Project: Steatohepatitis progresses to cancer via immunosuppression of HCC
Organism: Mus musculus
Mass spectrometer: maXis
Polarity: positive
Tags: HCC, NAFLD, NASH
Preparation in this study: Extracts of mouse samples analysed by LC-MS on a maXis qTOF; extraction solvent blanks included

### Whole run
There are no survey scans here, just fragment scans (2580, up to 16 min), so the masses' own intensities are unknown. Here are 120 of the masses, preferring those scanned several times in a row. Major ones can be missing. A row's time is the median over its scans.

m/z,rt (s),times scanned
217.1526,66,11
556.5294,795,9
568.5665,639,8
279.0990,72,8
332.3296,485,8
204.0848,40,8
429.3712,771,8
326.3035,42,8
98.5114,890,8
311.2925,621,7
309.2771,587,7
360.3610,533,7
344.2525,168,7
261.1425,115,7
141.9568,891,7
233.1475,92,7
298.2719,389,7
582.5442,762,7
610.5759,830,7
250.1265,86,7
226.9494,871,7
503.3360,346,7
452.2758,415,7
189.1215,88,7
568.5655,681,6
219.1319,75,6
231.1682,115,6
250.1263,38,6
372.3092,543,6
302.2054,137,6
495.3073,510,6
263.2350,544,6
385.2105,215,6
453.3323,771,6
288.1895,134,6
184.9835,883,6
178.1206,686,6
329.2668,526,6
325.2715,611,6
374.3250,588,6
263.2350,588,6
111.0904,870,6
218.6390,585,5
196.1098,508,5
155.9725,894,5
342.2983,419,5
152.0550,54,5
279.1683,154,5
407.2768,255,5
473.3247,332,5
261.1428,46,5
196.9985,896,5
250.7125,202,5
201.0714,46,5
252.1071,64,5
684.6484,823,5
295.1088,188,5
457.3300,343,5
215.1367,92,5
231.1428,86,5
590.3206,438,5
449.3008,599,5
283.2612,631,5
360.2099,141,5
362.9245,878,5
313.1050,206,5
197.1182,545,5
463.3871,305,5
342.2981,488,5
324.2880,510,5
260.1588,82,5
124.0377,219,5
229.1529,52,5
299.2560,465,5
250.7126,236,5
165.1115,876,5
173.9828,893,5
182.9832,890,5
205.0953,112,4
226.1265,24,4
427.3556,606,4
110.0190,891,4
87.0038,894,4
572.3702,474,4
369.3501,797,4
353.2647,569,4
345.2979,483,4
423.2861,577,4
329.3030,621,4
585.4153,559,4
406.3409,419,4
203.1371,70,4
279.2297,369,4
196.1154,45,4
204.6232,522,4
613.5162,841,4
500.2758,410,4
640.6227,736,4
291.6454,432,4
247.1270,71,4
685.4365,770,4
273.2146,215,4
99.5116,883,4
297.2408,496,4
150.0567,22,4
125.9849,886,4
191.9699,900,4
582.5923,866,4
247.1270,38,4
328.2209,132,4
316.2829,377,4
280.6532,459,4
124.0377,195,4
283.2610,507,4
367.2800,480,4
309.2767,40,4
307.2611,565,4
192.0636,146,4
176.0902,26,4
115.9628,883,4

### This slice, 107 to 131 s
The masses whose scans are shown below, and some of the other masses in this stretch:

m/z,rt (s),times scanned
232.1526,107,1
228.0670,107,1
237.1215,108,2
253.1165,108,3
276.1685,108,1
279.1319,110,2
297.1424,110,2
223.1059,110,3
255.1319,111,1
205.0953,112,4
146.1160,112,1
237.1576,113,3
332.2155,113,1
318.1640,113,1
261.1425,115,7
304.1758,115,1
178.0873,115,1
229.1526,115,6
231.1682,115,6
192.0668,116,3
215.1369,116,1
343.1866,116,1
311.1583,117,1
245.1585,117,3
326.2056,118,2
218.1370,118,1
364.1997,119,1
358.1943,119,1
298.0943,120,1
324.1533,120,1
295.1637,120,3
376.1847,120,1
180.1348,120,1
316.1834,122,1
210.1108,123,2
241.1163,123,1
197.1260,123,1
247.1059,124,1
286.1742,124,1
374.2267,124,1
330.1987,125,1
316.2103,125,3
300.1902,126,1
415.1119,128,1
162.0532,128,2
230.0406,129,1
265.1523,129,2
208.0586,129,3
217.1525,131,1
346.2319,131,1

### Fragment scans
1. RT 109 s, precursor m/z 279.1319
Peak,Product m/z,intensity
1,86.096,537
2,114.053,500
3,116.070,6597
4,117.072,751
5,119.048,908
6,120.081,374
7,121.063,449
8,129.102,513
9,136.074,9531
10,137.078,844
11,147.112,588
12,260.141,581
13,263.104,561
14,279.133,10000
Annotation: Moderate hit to tyrosyl-proline, NC(Cc1ccc(O)cc1)C(=O)N1CCCC1C(=O)O; C14H18N2O4 as [M+H]+. The formula is firmer than the structure.
Assigned peaks:
86.096 = C5H12N+
114.053 = C5H8NO2+
116.070 = C5H10NO2+
119.048 = C8H7O+
120.081 = C8H10N+
121.063 = C8H9O+
136.074 = C8H10NO+
279.133 = C14H19N2O4+ precursor

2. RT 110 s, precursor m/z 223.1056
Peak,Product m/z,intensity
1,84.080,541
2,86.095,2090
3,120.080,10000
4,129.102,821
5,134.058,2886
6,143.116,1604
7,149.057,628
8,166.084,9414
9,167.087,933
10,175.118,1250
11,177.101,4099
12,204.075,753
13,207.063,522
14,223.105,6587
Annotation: Tentative: Glycyl-L-phenylalanine (C11H14N2O3, [M+H]+), NCC(=O)NC(Cc1ccccc1)C(=O)O, or a close isomer.
Assigned peaks:
120.080 = C8H10N+
166.084 = C9H12NO2+
177.101 = C10H13N2O+
223.105 = C11H15N2O3+ precursor

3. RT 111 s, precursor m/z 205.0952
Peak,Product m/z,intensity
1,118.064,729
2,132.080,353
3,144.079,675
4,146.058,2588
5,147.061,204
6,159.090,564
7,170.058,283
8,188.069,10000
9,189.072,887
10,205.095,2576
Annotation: Level 2: Tryptophan | C11H12N2O2 | [M+H]+ | NC(Cc1c[nH]c2ccccc12)C(=O)O The isomer O=C(O)CNCc1c[nH]c2ccccc12 fits about as well.
Assigned peaks:
118.064 = C8H8N+
132.080 = C9H10N+
144.079 = C10H10N+
146.058 = C9H8NO+
159.090 = C10H11N2+
170.058 = C11H8NO+
188.069 = C11H10NO2+
205.095 = C11H13N2O2+ precursor

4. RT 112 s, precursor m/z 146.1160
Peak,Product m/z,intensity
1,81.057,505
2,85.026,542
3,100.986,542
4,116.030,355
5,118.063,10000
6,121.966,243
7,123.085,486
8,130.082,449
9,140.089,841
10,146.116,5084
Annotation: Best ion formula, uncertain: C7H16NO2+. A better scan would help confirm this.

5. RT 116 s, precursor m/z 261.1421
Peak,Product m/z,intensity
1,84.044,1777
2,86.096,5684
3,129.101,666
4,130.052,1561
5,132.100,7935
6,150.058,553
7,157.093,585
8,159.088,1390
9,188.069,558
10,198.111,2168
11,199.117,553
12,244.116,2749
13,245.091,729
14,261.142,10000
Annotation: Tentative: gamma-Glutamylleucine (C11H20N2O5, [M+H]+), CC(C)CC(NC(=O)CCC(N)C(=O)O)C(=O)O, or a close isomer.
Assigned peaks:
84.044 = C4H6NO+
86.096 = C5H12N+
132.100 = C6H14NO2+
198.111 = C10H16NO3+
244.116 = C11H18NO5+
261.142 = C11H21N2O5+ precursor

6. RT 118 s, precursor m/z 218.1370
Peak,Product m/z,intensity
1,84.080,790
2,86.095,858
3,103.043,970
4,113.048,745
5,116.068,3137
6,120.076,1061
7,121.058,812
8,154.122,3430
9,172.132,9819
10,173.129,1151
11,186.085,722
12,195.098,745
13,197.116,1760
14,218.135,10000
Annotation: The ion is C10H20NO4+.
Assigned peaks:
84.080 = C5H10N+
86.095 = C5H12N+
154.122 = C9H16NO+
172.132 = C9H18NO2+
218.135 = C10H20NO4+ precursor

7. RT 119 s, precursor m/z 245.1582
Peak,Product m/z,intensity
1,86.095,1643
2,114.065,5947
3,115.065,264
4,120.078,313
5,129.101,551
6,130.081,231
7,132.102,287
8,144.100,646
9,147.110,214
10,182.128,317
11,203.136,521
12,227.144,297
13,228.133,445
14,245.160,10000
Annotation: Likely formula C10H20N4O3 ([M+H]+, ion C10H21N4O3+).
Possible structures for C10H20N4O3 [M+H]+ (probability):
CCC(C)C(NC(=O)CN(C)C(=N)N)C(=O)O: 0.07
CC(C)CC(NC(=O)CN(C)C(=N)N)C(=O)O: 0.05
not listed: 0.88
Assigned peaks:
86.095 = C5H12N+
114.065 = C4H8N3O+
129.101 = C6H13N2O+
132.102 = C6H14NO2+
144.100 = C7H14NO2+
182.128 = C9H16N3O+
203.136 = C9H19N2O3+
228.133 = C10H18N3O3+
245.160 = C10H21N4O3+ precursor

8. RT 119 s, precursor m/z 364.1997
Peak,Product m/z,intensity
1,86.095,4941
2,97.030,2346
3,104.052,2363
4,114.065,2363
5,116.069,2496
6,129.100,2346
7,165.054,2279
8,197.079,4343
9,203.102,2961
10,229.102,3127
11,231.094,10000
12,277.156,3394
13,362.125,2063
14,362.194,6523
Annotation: By mass alone: 116.069 C5H10NO2+, 86.095 C5H12N+.

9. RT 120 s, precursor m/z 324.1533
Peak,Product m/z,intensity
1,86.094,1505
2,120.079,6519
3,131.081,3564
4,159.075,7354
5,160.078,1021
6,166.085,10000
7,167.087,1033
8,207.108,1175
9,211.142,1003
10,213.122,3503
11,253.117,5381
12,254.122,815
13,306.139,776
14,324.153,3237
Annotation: [M+H]+ of C15H21N3O5; probably Ala-Ser-Phe, CC(N)C(=O)NC(CO)C(=O)NC(Cc1ccccc1)C(=O)O or a near isomer.
Assigned peaks:
86.094 = C5H12N+
120.079 = C8H10N+
131.081 = C5H11N2O2+
159.075 = C6H11N2O3+
166.085 = C9H12NO2+
211.142 = C11H19N2O2+
213.122 = C10H17N2O3+
253.117 = C12H17N2O4+
324.153 = C15H22N3O5+ precursor

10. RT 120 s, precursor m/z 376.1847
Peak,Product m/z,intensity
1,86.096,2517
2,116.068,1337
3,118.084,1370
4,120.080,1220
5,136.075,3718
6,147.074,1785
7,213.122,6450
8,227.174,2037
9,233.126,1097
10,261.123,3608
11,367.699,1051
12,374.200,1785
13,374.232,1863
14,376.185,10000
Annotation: Best ion formula, uncertain: C19H26N3O5+.
Possible structures for C19H25N3O5 [M+H]+ (probability):
Tyr-Pro-Pro, NC(Cc1ccc(O)cc1)C(=O)N1CCCC1C(=O)N1CCCC1C(=O)O: 0.38
not listed: 0.62
Assigned peaks:
86.096 = C5H12N+
118.084 = C5H12NO2+
120.080 = C8H10N+
136.075 = C8H10NO+
147.074 = C5H11N2O3+
213.122 = C10H17N2O3+
233.126 = C13H17N2O2+
261.123 = C14H17N2O3+
376.185 = C19H26N3O5+ precursor

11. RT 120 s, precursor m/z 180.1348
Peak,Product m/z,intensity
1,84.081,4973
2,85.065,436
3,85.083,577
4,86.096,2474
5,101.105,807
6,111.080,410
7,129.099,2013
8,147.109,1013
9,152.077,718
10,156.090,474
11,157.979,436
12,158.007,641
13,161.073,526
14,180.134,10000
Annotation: By mass alone: 86.096 C5H12N+, 85.065 C5H9O+, 84.081 C5H10N+.

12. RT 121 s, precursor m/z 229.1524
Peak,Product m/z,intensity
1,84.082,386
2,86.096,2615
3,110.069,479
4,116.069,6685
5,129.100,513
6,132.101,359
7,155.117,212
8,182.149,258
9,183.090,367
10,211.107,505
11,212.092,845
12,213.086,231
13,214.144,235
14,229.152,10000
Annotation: Likely formula C11H20N2O3 ([M+H]+, ion C11H21N2O3+). A better scan would help confirm this.
Assigned peaks:
86.096 = C5H12N+
116.069 = C5H10NO2+
129.100 = C6H13N2O+
132.101 = C6H14NO2+
229.152 = C11H21N2O3+ precursor

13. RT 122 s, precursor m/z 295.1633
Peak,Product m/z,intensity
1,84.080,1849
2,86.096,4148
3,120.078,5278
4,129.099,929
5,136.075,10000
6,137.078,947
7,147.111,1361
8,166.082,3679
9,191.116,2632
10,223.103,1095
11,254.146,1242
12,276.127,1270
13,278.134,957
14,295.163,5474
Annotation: Tentatively H-Tyr-Leu-OH, CC(C)CC(NC(=O)C(N)Cc1ccc(O)cc1)C(=O)O or a related isomer (C15H22N2O4, [M+H]+). Likely class: Carboxylic acids and derivatives.
Assigned peaks:
84.080 = C5H10N+
86.096 = C5H12N+
120.078 = C8H10N+
136.075 = C8H10NO+
147.111 = C6H15N2O2+
191.116 = C11H15N2O+
278.134 = C15H20NO4+
295.163 = C15H23N2O4+ precursor

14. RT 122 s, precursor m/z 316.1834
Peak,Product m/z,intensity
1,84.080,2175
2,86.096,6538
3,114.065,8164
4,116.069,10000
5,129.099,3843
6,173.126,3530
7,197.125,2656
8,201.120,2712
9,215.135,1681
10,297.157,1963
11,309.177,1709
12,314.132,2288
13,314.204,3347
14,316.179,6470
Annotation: By mass alone: 116.069 C5H10NO2+, 86.096 C5H12N+, 84.080 C5H10N+.

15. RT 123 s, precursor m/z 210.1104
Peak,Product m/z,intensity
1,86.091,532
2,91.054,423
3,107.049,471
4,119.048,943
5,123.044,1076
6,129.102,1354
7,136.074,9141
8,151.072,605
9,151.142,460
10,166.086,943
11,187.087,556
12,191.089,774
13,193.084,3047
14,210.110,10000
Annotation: Likely formula C11H15NO3 ([M+H]+, ion C11H16NO3+). Likely class: Carboxylic acids and derivatives.
Possible structures for C11H15NO3 [M+H]+ (probability):
Tyrosine ethyl ester, CCOC(=O)C(N)Cc1ccc(O)cc1: 0.26
not listed: 0.74
Assigned peaks:
91.054 = C7H7+
107.049 = C7H7O+
119.048 = C8H7O+
123.044 = C7H7O2+
136.074 = C8H10NO+
166.086 = C9H12NO2+
193.084 = C11H13O3+
210.110 = C11H16NO3+ precursor

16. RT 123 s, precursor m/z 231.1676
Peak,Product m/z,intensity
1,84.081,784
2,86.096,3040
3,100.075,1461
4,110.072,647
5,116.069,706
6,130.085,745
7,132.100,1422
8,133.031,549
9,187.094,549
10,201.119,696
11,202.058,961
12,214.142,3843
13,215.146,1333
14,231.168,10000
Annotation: Likely formula C11H22N2O3 ([M+H]+, ion C11H23N2O3+). Likely class: Carboxylic acids and derivatives. A better scan would help confirm this.
Possible structures for C11H22N2O3 [M+H]+ (probability):
2-(5-aminopentanoylamino)-4-methylpentanoic acid, CC(C)CC(NC(=O)CCCCN)C(=O)O: 0.16
not listed: 0.84
Assigned peaks:
84.081 = C5H10N+
86.096 = C5H12N+
100.075 = C5H10NO+
116.069 = C5H10NO2+
130.085 = C6H12NO2+
132.100 = C6H14NO2+
214.142 = C11H20NO3+
231.168 = C11H23N2O3+ precursor

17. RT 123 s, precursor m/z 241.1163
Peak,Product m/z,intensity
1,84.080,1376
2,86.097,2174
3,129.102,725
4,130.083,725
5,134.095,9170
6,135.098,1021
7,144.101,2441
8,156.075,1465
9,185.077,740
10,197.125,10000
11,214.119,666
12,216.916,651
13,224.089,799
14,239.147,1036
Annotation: Best ion formula, uncertain: C11H17N2O4+. A better scan would help confirm this.
Assigned peaks:
84.080 = C5H10N+
86.097 = C5H12N+
129.102 = C6H13N2O+
134.095 = C9H12N+
144.101 = C7H14NO2+
197.125 = C10H17N2O2+
224.089 = C11H14NO4+

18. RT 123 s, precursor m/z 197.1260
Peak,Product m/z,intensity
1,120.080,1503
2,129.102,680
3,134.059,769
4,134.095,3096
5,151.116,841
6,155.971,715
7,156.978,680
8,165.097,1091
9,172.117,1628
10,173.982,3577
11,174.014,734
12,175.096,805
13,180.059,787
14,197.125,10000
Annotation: Best ion formula, uncertain: C10H17N2O2+. A better scan would help confirm this.

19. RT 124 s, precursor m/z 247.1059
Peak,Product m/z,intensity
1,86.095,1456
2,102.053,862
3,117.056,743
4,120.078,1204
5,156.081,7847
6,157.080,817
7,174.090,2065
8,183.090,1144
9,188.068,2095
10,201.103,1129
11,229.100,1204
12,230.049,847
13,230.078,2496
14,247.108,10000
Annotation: Likely formula C13H14N2O3 ([M+H]+, ion C13H15N2O3+).
Assigned peaks:
102.053 = C4H8NO2+
120.078 = C8H10N+
156.081 = C11H10N+
174.090 = C11H12NO+
183.090 = C12H11N2+
188.068 = C11H10NO2+
230.078 = C13H12NO3+
247.108 = C13H15N2O3+ precursor

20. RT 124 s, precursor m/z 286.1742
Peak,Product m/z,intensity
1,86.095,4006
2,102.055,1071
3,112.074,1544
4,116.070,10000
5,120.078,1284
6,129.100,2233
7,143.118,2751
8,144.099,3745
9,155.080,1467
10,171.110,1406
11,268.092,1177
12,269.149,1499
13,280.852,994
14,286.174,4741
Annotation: Likely formula C13H23N3O4 ([M+H]+, ion C13H24N3O4+). A better scan would help confirm this.
Possible structures for C13H23N3O4 [M+H]+ (probability):
Gly-Leu-Pro, CC(C)CC(NC(=O)CN)C(=O)N1CCCC1C(=O)O: 0.06
Gly-Ile-Pro, CCC(C)C(NC(=O)CN)C(=O)N1CCCC1C(=O)O: 0.05
not listed: 0.89
Assigned peaks:
86.095 = C5H12N+
102.055 = C4H8NO2+
112.074 = C6H10NO+
116.070 = C5H10NO2+
129.100 = C6H13N2O+
143.118 = C7H15N2O+
144.099 = C7H14NO2+
155.080 = C7H11N2O2+
171.110 = C8H15N2O2+
269.149 = C13H21N2O4+
286.174 = C13H24N3O4+ precursor

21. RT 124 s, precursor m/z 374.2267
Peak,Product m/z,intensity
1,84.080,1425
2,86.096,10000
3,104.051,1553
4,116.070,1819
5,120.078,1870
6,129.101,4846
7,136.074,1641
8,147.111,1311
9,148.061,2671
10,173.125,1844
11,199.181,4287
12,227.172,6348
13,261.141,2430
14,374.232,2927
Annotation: Likely formula C17H31N3O6 ([M+H]+, ion C17H32N3O6+).
Possible structures for C17H31N3O6 [M+H]+ (probability):
Leu-Leu-Glu, CC(C)CC(N)C(=O)NC(CC(C)C)C(=O)NC(CCC(=O)O)C(=O)O: 0.09
Ile-Ile-Glu, CCC(C)C(N)C(=O)NC(C(=O)NC(CCC(=O)O)C(=O)O)C(C)CC: 0.05
Leu-Ile-Glu, CCC(C)C(NC(=O)C(N)CC(C)C)C(=O)NC(CCC(=O)O)C(=O)O: 0.04
Ile-Leu-Glu, CCC(C)C(N)C(=O)NC(CC(C)C)C(=O)NC(CCC(=O)O)C(=O)O: 0.04
not listed: 0.78
Assigned peaks:
84.080 = C5H10N+
86.096 = C5H12N+
116.070 = C5H10NO2+
129.101 = C6H13N2O+
136.074 = C8H10NO+
147.111 = C6H15N2O2+
227.172 = C12H23N2O2+
261.141 = C11H21N2O5+

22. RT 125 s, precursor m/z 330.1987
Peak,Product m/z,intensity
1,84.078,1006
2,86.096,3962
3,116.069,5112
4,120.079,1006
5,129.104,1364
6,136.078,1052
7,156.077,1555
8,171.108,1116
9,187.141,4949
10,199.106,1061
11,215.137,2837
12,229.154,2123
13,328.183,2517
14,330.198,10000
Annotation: Likely formula C15H27N3O5 ([M+H]+, ion C15H28N3O5+). A better scan would help confirm this.
Possible structures for C15H27N3O5 [M+H]+ (probability):
Thr-Leu-Pro, CC(C)CC(NC(=O)C(N)C(C)O)C(=O)N1CCCC1C(=O)O: 0.07
Thr-Ile-Pro, CCC(C)C(NC(=O)C(N)C(C)O)C(=O)N1CCCC1C(=O)O: 0.05
not listed: 0.88
Assigned peaks:
86.096 = C5H12N+
116.069 = C5H10NO2+
120.079 = C8H10N+
187.141 = C9H19N2O2+
199.106 = C9H15N2O3+
215.137 = C10H19N2O3+
229.154 = C11H21N2O3+
330.198 = C15H28N3O5+ precursor

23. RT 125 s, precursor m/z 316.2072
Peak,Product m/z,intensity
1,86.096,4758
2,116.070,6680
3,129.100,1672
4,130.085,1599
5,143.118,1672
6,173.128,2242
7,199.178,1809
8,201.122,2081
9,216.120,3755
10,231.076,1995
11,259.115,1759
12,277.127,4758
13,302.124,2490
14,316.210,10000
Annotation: Best ion formula, uncertain: C16H30NO5+. A better scan would help confirm this.

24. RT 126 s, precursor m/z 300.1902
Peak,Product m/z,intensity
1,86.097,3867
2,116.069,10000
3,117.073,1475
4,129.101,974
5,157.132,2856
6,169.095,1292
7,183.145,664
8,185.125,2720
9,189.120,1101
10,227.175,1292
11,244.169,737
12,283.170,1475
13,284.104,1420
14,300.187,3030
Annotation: Likely formula C14H25N3O4 ([M+H]+, ion C14H26N3O4+).
Possible structures for C14H25N3O4 [M+H]+ (probability):
Leu-Ala-Pro, CC(C)CC(N)C(=O)NC(C)C(=O)N1CCCC1C(=O)O: 0.15
Ile-Ala-Pro, CCC(C)C(N)C(=O)NC(C)C(=O)N1CCCC1C(=O)O: 0.12
Ala-Leu-Pro, CC(C)CC(NC(=O)C(C)N)C(=O)N1CCCC1C(=O)O: 0.10
Ala-Ile-Pro, CCC(C)C(NC(=O)C(C)N)C(=O)N1CCCC1C(=O)O: 0.10
not listed: 0.53
Assigned peaks:
86.097 = C5H12N+
116.069 = C5H10NO2+
129.101 = C6H13N2O+
157.132 = C8H17N2O+
169.095 = C8H13N2O2+
185.125 = C9H17N2O2+
227.175 = C12H23N2O2+
300.187 = C14H26N3O4+ precursor

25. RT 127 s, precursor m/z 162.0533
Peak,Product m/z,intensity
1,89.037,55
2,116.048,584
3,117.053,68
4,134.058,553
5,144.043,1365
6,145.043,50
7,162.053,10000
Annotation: Best ion formula, uncertain: C9H8NO2+. A better scan would help confirm this.
Assigned peaks:
89.037 = C7H5+
116.048 = C8H6N+
134.058 = C8H8NO+
144.043 = C9H6NO+
162.053 = C9H8NO2+ precursor

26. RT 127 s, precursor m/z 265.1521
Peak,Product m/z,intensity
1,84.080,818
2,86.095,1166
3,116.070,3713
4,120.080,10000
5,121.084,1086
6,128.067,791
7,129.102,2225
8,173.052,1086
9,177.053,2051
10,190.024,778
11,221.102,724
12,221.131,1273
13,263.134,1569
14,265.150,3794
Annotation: Likely formula C14H20N2O3 ([M+H]+, ion C14H21N2O3+).
Possible structures for C14H20N2O3 [M+H]+ (probability):
Phenylalanylvaline, CC(C)C(NC(=O)C(N)Cc1ccccc1)C(=O)O: 0.14
not listed: 0.86
Assigned peaks:
84.080 = C5H10N+
86.095 = C5H12N+
116.070 = C5H10NO2+
120.080 = C8H10N+
129.102 = C6H13N2O+
177.053 = C10H9O3+
265.150 = C14H21N2O3+ precursor

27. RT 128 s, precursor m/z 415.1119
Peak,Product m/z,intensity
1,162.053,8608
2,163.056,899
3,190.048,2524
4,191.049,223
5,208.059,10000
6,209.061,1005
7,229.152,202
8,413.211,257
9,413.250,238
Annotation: The ion is C20H19N2O8+.
Assigned peaks:
162.053 = C9H8NO2+
190.048 = C10H8NO3+
208.059 = C10H10NO4+

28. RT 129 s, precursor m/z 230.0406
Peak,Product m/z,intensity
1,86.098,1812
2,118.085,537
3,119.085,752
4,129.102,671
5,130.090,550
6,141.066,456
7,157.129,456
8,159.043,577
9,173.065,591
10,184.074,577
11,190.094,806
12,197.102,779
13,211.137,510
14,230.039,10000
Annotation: By mass alone: 118.085 C5H12NO2+.

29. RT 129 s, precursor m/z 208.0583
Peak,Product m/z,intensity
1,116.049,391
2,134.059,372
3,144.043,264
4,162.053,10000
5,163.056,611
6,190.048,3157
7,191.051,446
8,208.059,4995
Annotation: The ion is C10H10NO4+.
Assigned peaks:
162.053 = C9H8NO2+
190.048 = C10H8NO3+
208.059 = C10H10NO4+ precursor

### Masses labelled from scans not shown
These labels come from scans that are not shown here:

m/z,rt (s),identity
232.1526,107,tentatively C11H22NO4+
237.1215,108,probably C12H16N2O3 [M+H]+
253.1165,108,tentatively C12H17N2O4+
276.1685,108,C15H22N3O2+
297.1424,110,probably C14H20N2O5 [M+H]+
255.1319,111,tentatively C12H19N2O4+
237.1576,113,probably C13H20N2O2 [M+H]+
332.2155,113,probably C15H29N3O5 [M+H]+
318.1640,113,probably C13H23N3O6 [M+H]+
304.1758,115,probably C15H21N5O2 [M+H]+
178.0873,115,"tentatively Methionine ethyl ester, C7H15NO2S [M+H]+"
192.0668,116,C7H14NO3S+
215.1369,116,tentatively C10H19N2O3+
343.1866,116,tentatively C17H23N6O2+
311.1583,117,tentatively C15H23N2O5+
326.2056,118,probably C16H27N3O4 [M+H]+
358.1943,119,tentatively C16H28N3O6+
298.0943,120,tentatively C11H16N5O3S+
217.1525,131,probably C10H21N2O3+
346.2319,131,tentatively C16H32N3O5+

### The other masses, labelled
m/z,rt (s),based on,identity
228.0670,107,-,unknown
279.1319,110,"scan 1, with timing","tentatively tyrosyl-proline or an isomer, C14H18N2O4 [M+H]+, though it may just be [M+H-H2O]+ of the molecule that gives 297.1424 (C14H20N2O5)"
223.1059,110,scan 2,"tentatively Glycyl-L-phenylalanine or an isomer, C11H14N2O3 [M+H]+"
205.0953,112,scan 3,"putatively Tryptophan or an isomer, C11H12N2O2 [M+H]+"
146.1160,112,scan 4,tentatively C7H16NO2+
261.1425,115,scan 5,"tentatively gamma-Glutamylleucine or an isomer, C11H20N2O5 [M+H]+"
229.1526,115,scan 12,probably C11H20N2O3 [M+H]+
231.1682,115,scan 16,probably C11H22N2O3 [M+H]+
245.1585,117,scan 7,probably C10H20N4O3 [M+H]+
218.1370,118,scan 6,C10H20NO4+
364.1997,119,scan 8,unknown
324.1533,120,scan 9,"likely Ala-Ser-Phe or an isomer, C15H21N3O5 [M+H]+"
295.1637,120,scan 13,"tentatively H-Tyr-Leu-OH or an isomer, C15H22N2O4 [M+H]+"
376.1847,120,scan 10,tentatively C19H26N3O5+
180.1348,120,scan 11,unknown
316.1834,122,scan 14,unknown
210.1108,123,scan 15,probably C11H15NO3 [M+H]+
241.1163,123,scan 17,tentatively C11H17N2O4+
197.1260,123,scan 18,tentatively C10H17N2O2+
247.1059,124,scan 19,probably C13H14N2O3 [M+H]+
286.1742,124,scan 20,probably C13H23N3O4 [M+H]+
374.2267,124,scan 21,probably C17H31N3O6 [M+H]+
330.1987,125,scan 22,probably C15H27N3O5 [M+H]+
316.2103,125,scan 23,tentatively C16H30NO5+
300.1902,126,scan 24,probably C14H25N3O4 [M+H]+
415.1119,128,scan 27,C20H19N2O8+
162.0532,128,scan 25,tentatively C9H8NO2+
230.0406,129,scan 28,unknown
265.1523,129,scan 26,probably C14H20N2O3 [M+H]+
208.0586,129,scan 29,C10H10NO4+